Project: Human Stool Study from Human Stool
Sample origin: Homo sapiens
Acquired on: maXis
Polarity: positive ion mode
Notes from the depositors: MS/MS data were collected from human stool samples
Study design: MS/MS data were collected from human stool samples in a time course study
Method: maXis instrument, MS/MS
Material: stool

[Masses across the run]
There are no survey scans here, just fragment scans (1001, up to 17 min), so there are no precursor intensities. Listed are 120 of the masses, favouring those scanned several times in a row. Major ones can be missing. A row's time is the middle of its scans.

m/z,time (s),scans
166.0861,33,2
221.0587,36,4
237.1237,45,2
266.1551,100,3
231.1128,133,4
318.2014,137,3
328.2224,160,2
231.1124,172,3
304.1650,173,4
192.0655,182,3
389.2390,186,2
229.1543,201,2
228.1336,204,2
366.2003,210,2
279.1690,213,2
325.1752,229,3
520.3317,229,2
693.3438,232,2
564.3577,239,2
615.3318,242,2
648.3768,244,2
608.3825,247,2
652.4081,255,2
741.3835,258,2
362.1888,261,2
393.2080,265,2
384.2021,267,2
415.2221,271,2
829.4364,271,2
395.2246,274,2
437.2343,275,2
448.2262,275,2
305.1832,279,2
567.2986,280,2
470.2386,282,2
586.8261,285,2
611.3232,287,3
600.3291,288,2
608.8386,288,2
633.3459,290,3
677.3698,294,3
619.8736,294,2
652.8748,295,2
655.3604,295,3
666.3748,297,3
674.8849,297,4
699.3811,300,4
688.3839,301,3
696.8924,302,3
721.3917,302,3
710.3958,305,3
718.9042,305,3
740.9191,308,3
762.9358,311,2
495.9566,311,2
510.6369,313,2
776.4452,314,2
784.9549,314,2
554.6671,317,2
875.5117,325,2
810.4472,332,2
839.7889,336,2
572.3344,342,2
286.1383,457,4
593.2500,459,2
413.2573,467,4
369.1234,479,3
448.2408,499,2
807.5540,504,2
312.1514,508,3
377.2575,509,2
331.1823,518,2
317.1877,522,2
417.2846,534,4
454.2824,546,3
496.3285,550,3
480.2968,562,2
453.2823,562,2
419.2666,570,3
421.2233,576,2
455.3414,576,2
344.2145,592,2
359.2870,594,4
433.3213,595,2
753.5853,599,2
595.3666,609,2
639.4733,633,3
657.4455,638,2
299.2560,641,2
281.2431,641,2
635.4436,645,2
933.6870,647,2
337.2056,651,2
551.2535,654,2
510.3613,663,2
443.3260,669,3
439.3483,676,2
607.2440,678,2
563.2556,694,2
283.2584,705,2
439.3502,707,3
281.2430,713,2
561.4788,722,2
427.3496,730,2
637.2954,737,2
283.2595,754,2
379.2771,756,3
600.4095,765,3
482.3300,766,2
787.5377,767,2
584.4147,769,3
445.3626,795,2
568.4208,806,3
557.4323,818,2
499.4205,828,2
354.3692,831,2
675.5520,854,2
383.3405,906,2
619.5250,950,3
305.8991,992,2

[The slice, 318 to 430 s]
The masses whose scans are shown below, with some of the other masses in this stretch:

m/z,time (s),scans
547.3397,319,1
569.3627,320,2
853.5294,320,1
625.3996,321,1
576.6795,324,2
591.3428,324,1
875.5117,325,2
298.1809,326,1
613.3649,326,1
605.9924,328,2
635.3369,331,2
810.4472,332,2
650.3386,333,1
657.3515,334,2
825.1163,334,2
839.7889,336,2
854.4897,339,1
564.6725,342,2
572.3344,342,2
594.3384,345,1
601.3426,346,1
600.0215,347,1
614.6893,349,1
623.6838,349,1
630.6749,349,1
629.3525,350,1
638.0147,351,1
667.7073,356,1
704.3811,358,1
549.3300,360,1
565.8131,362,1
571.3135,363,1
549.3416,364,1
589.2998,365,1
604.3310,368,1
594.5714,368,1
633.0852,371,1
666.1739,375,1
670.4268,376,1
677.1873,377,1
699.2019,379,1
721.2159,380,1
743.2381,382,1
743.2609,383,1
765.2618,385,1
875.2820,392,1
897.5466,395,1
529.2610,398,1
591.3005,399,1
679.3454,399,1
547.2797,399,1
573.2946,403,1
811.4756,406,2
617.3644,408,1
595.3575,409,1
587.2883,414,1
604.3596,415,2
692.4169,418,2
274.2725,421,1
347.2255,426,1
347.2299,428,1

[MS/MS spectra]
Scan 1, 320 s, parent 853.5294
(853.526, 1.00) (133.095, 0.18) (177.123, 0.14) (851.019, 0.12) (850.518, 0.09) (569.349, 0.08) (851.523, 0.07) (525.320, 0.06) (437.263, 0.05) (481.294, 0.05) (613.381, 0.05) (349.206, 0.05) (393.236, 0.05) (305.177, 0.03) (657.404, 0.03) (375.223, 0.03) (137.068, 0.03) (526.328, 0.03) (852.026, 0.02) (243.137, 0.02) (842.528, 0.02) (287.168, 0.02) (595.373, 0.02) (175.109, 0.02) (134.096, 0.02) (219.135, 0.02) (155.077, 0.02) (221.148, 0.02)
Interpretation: Small ions: 133.095 C5H13N2O2+. Formula: undetermined. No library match.

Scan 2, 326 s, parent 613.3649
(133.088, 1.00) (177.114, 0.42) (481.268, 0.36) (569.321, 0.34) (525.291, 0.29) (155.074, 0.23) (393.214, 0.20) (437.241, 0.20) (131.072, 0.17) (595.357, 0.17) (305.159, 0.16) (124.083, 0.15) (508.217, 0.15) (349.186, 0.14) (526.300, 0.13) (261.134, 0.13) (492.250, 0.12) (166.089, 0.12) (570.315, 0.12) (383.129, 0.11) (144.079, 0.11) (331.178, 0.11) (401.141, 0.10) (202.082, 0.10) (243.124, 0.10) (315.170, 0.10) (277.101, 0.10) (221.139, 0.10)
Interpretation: Losses from the precursor: H2O to 595.357. Formula: undetermined. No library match.

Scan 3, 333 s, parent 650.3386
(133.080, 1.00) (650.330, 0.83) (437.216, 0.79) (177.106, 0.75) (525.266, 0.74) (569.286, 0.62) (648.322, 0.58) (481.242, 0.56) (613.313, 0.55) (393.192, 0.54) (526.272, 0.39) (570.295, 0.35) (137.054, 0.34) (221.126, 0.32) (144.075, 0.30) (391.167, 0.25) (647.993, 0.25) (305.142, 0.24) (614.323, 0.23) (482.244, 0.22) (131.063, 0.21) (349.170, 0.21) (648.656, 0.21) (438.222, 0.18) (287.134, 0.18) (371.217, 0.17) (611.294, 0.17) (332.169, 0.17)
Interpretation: Losses from the precursor: 2 H2O to 614.323. Small ions: 144.075 C5H10N3O2+. Formula: undetermined. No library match.

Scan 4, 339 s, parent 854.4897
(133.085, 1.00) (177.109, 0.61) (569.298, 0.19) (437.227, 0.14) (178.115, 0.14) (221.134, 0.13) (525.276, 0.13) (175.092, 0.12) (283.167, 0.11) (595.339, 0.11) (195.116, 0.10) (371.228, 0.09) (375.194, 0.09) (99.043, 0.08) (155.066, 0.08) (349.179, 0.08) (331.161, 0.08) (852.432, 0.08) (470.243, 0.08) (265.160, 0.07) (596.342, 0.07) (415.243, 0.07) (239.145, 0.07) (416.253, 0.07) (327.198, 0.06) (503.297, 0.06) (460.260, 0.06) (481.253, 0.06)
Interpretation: Best ion formula, uncertain: C44H72NO15+. Estimated probability 0.55.
Fragment ions:
- m/z 99.043 C5H7O2+
- m/z 133.085 C6H13O3+
- m/z 195.116 C15H15+
- m/z 221.134 C17H17+
- m/z 239.145 C17H19O+
- m/z 265.160 C19H21O+
- m/z 283.167 C19H23O2+
- m/z 327.198 C21H27O3+
- m/z 331.161 C12H27O10+
- m/z 349.179 C23H25O3+
- m/z 371.228 C16H35O9+
- m/z 375.194 C25H27O3+
- m/z 416.253 C17H38NO10+
- m/z 460.260 C33H34NO+
- m/z 470.243 C23H36NO9+
- m/z 503.297 C29H43O7+
- m/z 569.298 C29H45O11+
- m/z 595.339 C28H51O13+
- m/z 596.342 C31H50NO10+
Structure candidates for C44H68O15 [M+NH4]+, most likely first:
- COC1C(O)CC(OC2C(O)CC(OC3C(O)CC(OC4CCC5(C)C(CCC6C5CC(OC(C)=O)C5(C)C(C7=CC(=O)OC7)CCC65O)C4)OC3C)OC2C)OC1C (0.05)
- CC(=O)OC1CC(OC2C(O)CC(OC3C(O)CC(OC4CCC5(C)C6CC(O)C7(C)C(C8=CC(=O)OC8)CCC7(O)C6CCC5(C)C4)OC3C)OC2C)OC(C)C1O (0.04)
- CCC(=O)OC12CCC(C3=CC(=O)OC3)C1(C)C(O)CC1C2CCC2CC(OC3CC(OC4CC(O)C(O)C(C)O4)C(OC4CC(O)C(O)C(C)O4)C(C)O3)CCC21C (0.03)
- other (0.88)

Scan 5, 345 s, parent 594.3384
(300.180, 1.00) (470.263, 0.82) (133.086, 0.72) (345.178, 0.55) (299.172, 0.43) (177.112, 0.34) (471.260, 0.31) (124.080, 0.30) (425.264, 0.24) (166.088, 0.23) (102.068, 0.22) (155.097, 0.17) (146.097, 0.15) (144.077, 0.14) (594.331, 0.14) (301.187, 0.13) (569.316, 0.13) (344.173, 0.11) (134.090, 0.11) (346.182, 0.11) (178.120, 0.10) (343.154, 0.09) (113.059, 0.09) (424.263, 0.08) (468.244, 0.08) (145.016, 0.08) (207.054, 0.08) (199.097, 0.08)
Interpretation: Best ion formula, uncertain: C33H45N4O6+. The selected precursor is its M+1 isotope peak. Estimated probability 0.58.

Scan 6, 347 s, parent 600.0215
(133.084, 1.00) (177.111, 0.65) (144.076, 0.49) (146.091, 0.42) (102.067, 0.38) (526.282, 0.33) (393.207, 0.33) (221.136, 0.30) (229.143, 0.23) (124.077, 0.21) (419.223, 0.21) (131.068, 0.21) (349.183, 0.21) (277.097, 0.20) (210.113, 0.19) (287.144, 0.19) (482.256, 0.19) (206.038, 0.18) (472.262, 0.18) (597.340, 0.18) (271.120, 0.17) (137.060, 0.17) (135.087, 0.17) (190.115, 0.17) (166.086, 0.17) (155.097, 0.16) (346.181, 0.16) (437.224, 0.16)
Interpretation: Small ions: 146.091 C5H12N3O2+, 124.077 C7H10NO+. Formula: undetermined. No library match.

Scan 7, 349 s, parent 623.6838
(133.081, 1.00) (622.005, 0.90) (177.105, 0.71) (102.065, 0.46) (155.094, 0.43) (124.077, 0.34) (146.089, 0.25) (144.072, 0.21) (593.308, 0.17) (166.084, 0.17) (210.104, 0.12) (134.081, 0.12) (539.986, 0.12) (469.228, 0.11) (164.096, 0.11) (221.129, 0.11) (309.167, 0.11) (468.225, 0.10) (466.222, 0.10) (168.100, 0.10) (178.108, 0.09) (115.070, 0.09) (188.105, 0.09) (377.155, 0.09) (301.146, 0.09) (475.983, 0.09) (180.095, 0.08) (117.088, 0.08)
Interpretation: Small ions: 134.081 C5H12NO3+, 102.065 C3H8N3O+. Formula: undetermined. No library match.

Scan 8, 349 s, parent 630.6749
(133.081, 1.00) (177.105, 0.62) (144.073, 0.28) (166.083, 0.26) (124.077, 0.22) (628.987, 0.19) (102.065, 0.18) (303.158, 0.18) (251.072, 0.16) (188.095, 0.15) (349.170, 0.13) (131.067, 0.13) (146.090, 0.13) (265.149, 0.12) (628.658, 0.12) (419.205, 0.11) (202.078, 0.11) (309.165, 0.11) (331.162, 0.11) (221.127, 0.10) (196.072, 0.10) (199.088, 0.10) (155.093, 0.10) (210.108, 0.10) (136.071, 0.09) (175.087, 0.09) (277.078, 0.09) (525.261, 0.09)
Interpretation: Small ions: 102.065 C3H8N3O+. Formula: undetermined. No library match.

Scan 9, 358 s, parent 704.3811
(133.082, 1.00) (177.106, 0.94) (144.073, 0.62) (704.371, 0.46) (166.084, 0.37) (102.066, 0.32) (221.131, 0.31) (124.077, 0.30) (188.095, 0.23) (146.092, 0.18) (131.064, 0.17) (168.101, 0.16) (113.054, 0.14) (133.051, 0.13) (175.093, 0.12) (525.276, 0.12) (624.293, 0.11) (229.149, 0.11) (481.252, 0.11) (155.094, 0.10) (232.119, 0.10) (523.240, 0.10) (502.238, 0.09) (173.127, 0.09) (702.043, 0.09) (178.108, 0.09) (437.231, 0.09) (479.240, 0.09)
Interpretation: Formula: undetermined. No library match.

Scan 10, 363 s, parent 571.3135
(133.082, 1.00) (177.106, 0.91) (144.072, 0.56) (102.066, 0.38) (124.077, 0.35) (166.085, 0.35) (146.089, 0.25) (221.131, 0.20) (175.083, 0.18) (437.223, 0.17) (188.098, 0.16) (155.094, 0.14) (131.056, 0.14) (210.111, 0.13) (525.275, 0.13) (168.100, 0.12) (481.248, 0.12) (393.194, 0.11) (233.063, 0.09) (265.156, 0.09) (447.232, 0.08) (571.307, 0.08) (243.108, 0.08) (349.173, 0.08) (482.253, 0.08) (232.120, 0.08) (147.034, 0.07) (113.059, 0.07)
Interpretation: Losses from the precursor: C2H6O to 525.275. Small ions: 124.077 C7H10NO+. Formula: undetermined. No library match.

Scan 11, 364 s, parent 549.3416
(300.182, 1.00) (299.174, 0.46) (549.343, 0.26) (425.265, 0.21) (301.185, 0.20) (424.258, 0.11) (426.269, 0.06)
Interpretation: Ion C32H45N4O4+, likely [M+H]+ of C32H44N4O4; structure open. Estimated probability 0.87. Likely class: Tetrapyrroles and derivatives. A better scan would help confirm this.
Fragment ions:
- m/z 424.258 C25H34N3O3+
- m/z 425.265 C27H37O4+
- m/z 549.343 C32H45N4O4+ precursor

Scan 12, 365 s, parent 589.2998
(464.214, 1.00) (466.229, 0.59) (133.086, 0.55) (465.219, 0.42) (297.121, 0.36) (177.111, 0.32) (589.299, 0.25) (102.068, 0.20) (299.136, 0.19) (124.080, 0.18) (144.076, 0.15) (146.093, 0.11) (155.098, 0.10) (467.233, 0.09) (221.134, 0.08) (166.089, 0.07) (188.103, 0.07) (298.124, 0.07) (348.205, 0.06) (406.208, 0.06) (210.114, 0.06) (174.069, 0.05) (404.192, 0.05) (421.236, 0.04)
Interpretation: Ion C33H41N4O6+, likely [M+H]+ of C33H40N4O6; structure open. Estimated probability 0.76. Likely class: Tetrapyrroles and derivatives. A better scan would help confirm this.
Fragment ions:
- m/z 144.076 C5H10N3O2+
- m/z 146.093 C5H12N3O2+
- m/z 188.103 C7H14N3O3+
- m/z 210.114 C11H16NO3+
- m/z 221.134 C17H17+
- m/z 348.205 C22H26N3O+
- m/z 464.214 C26H30N3O5+
- m/z 466.229 C26H32N3O5+
- m/z 589.299 C33H41N4O6+ precursor
Structure candidates for C33H40N4O6 [M+H]+, most likely first:
- CCC1=C(C)C(C=c2[nH]c(=Cc3[nH]c(CC4NC(=O)C(C)=C4CC)c(C)c3CCC(=O)O)c(CCC(=O)O)c2C)=NC1=O (0.38)
- other (0.62)

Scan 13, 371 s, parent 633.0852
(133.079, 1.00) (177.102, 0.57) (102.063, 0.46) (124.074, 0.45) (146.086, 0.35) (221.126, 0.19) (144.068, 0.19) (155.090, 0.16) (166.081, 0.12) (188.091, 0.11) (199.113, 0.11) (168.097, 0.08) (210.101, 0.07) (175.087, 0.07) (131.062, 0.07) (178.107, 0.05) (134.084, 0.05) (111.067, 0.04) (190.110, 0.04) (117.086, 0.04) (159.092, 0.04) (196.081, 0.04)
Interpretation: Formula: undetermined. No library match.

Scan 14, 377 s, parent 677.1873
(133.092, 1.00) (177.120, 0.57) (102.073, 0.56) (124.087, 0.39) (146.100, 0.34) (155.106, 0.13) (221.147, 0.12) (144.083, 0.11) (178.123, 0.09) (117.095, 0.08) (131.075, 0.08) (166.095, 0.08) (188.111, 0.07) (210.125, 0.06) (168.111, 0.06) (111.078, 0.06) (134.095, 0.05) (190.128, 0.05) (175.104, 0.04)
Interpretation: Formula candidates: C31H32F3N4O8S+, score 0.13. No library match.

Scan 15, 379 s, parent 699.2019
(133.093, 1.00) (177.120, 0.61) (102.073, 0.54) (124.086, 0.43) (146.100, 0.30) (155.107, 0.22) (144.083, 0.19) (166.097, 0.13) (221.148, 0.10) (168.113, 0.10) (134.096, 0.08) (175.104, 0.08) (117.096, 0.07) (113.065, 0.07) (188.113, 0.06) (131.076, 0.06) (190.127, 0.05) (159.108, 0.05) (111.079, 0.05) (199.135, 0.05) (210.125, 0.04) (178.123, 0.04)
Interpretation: Formula candidates: C41H30F3N4O2S+, score 0.09. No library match.

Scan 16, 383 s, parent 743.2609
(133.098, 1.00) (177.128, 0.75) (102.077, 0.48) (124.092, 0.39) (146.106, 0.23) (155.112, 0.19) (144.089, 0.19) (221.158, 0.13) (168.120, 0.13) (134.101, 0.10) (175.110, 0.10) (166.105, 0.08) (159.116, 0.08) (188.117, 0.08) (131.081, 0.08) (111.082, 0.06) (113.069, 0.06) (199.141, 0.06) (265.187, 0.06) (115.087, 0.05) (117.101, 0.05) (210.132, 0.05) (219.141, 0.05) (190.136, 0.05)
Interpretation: Small ions: 117.101 C5H13N2O+, 115.087 C5H11N2O+, 111.082 C7H11O+. Formula: undetermined. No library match.

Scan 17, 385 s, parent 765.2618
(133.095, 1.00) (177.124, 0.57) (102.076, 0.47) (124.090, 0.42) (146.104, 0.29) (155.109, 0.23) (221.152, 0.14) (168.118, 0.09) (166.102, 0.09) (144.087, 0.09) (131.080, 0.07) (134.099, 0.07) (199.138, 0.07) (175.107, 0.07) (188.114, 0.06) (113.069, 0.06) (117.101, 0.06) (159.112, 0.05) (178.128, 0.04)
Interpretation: Small ions: 133.095 C5H13N2O2+, 131.080 C5H11N2O2+, 117.101 C5H13N2O+. Formula: undetermined. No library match.

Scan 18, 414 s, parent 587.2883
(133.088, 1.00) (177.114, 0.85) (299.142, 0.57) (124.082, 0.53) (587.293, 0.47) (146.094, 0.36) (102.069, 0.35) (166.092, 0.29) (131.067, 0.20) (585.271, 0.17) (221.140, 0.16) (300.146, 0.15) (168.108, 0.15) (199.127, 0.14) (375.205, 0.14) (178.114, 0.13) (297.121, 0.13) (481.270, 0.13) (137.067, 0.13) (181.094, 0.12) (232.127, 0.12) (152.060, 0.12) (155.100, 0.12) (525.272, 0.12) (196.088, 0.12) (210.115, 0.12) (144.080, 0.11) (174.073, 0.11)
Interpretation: Best ion formula, uncertain: C33H39N4O6+. A better scan would help confirm this. Estimated probability 0.69.
Fragment ions:
- m/z 144.080 C10H10N+
- m/z 181.094 C4H13N4O4+
- m/z 196.088 C12H10N3+
- m/z 232.127 C9H18N3O4+
- m/z 587.293 C33H39N4O6+ precursor
Structure candidates for C33H38N4O6 [M+H]+, most likely first:
- CC=C1C(=Cc2[nH]c(C=c3[nH]c(=CC4=NC(=O)C(CC)=C4C)c(C)c3CCC(=O)O)c(CCC(=O)O)c2C)N=C(O)C1C (0.09)
- CCC1=C(C)C(C=c2[nH]c(=Cc3[nH]c(C=C4NC(=O)C(C)=C4CC)c(C)c3CCC(=O)O)c(CCC(=O)O)c2C)=NC1=O (0.07)
- other (0.84)

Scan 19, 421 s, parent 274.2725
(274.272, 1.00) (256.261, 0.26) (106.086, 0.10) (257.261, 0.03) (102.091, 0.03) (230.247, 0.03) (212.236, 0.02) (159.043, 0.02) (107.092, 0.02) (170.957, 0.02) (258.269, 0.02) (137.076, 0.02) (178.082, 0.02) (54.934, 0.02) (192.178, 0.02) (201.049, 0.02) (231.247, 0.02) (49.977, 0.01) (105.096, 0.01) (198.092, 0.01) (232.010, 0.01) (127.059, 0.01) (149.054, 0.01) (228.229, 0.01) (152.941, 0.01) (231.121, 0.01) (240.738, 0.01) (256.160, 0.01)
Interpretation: Best ion formula, uncertain: C16H36NO2+. Estimated probability 0.84.
Fragment ions:
- m/z 102.091 C5H12NO+
- m/z 106.086 C4H12NO2+
- m/z 212.236 C14H30N+ (loss of C2H6O2)
- m/z 230.247 C14H32NO+ (loss of C2H4O)
- m/z 256.261 C16H34NO+ (loss of H2O)
- m/z 274.272 C16H36NO2+ precursor
Structure candidates, most likely first:
- Palmitic acid, CCCCCCCCCCCCCCCC(=O)O as [M+NH4]+ (0.11)
- Lauryldiethanolamine, CCCCCCCCCCCCN(CCO)CCO as [M+H]+ (0.04)
- other (0.85)

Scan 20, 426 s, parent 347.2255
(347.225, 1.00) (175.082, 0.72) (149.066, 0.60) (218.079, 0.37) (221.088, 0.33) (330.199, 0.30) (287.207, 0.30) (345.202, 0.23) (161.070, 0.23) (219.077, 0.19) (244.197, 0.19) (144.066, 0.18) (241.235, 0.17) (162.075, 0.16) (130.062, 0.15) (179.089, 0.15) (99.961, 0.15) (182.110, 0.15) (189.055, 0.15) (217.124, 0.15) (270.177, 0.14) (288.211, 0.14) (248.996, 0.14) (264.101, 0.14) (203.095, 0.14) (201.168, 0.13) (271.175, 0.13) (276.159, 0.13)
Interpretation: Losses from the precursor: NH3 to 330.199, C2H4O2 to 287.207, C6H10O4 to 201.168. Formula: undetermined. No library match.

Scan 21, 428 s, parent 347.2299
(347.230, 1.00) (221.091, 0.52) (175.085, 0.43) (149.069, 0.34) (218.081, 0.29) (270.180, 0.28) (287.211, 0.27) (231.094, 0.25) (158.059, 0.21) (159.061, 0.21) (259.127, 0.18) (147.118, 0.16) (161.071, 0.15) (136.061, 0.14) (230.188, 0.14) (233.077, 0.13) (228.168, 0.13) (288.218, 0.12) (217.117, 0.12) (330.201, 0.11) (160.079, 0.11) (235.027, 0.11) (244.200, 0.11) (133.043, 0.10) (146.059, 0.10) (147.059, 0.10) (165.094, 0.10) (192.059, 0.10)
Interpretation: Best ion formula, uncertain: C20H31N2O3+. A better scan would help confirm this. Estimated probability 0.75.
Fragment ions:
- m/z 146.059 C9H8NO+
- m/z 147.118 C11H15+
- m/z 149.069 C8H9N2O+
- m/z 158.059 C10H8NO+
- m/z 161.071 C9H9N2O+
- m/z 175.085 C10H11N2O+
- m/z 218.081 C12H12NO3+
- m/z 221.091 C11H13N2O3+
- m/z 287.211 C18H27N2O+ (loss of C2H4O2)
- m/z 347.230 C20H31N2O3+ precursor

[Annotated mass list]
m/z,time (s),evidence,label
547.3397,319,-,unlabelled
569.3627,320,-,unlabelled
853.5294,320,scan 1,unlabelled
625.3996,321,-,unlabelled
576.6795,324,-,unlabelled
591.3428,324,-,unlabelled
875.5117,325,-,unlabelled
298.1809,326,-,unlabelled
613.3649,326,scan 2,unlabelled
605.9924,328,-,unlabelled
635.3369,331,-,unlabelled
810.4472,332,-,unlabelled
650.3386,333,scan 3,unlabelled
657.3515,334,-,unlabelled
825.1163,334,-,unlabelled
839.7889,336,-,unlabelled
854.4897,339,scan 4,tentatively C44H72NO15+
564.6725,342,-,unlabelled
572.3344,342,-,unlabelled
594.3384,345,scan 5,perhaps an isotope peak of C33H45N4O6+
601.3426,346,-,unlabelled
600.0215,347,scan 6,unlabelled
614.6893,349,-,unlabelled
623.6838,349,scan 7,unlabelled
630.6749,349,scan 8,unlabelled
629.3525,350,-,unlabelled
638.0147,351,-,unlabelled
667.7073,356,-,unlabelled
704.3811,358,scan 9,unlabelled
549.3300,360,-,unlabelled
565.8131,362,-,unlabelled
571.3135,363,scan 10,unlabelled
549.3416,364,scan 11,probably C32H44N4O4 [M+H]+
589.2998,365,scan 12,probably C33H40N4O6 [M+H]+
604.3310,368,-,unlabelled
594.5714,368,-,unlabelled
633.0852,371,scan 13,unlabelled
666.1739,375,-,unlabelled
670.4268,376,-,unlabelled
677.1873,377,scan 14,unlabelled
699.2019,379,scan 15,unlabelled
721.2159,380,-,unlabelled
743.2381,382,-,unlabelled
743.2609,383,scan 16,unlabelled
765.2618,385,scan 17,unlabelled
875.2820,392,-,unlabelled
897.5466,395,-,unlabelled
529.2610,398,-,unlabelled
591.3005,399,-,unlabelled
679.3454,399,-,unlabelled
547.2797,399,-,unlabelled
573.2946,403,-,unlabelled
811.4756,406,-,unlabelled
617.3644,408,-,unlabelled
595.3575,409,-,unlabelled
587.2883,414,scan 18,tentatively C33H39N4O6+
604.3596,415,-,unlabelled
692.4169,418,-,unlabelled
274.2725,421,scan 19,tentatively C16H36NO2+
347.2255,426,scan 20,unlabelled
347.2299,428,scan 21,tentatively C20H31N2O3+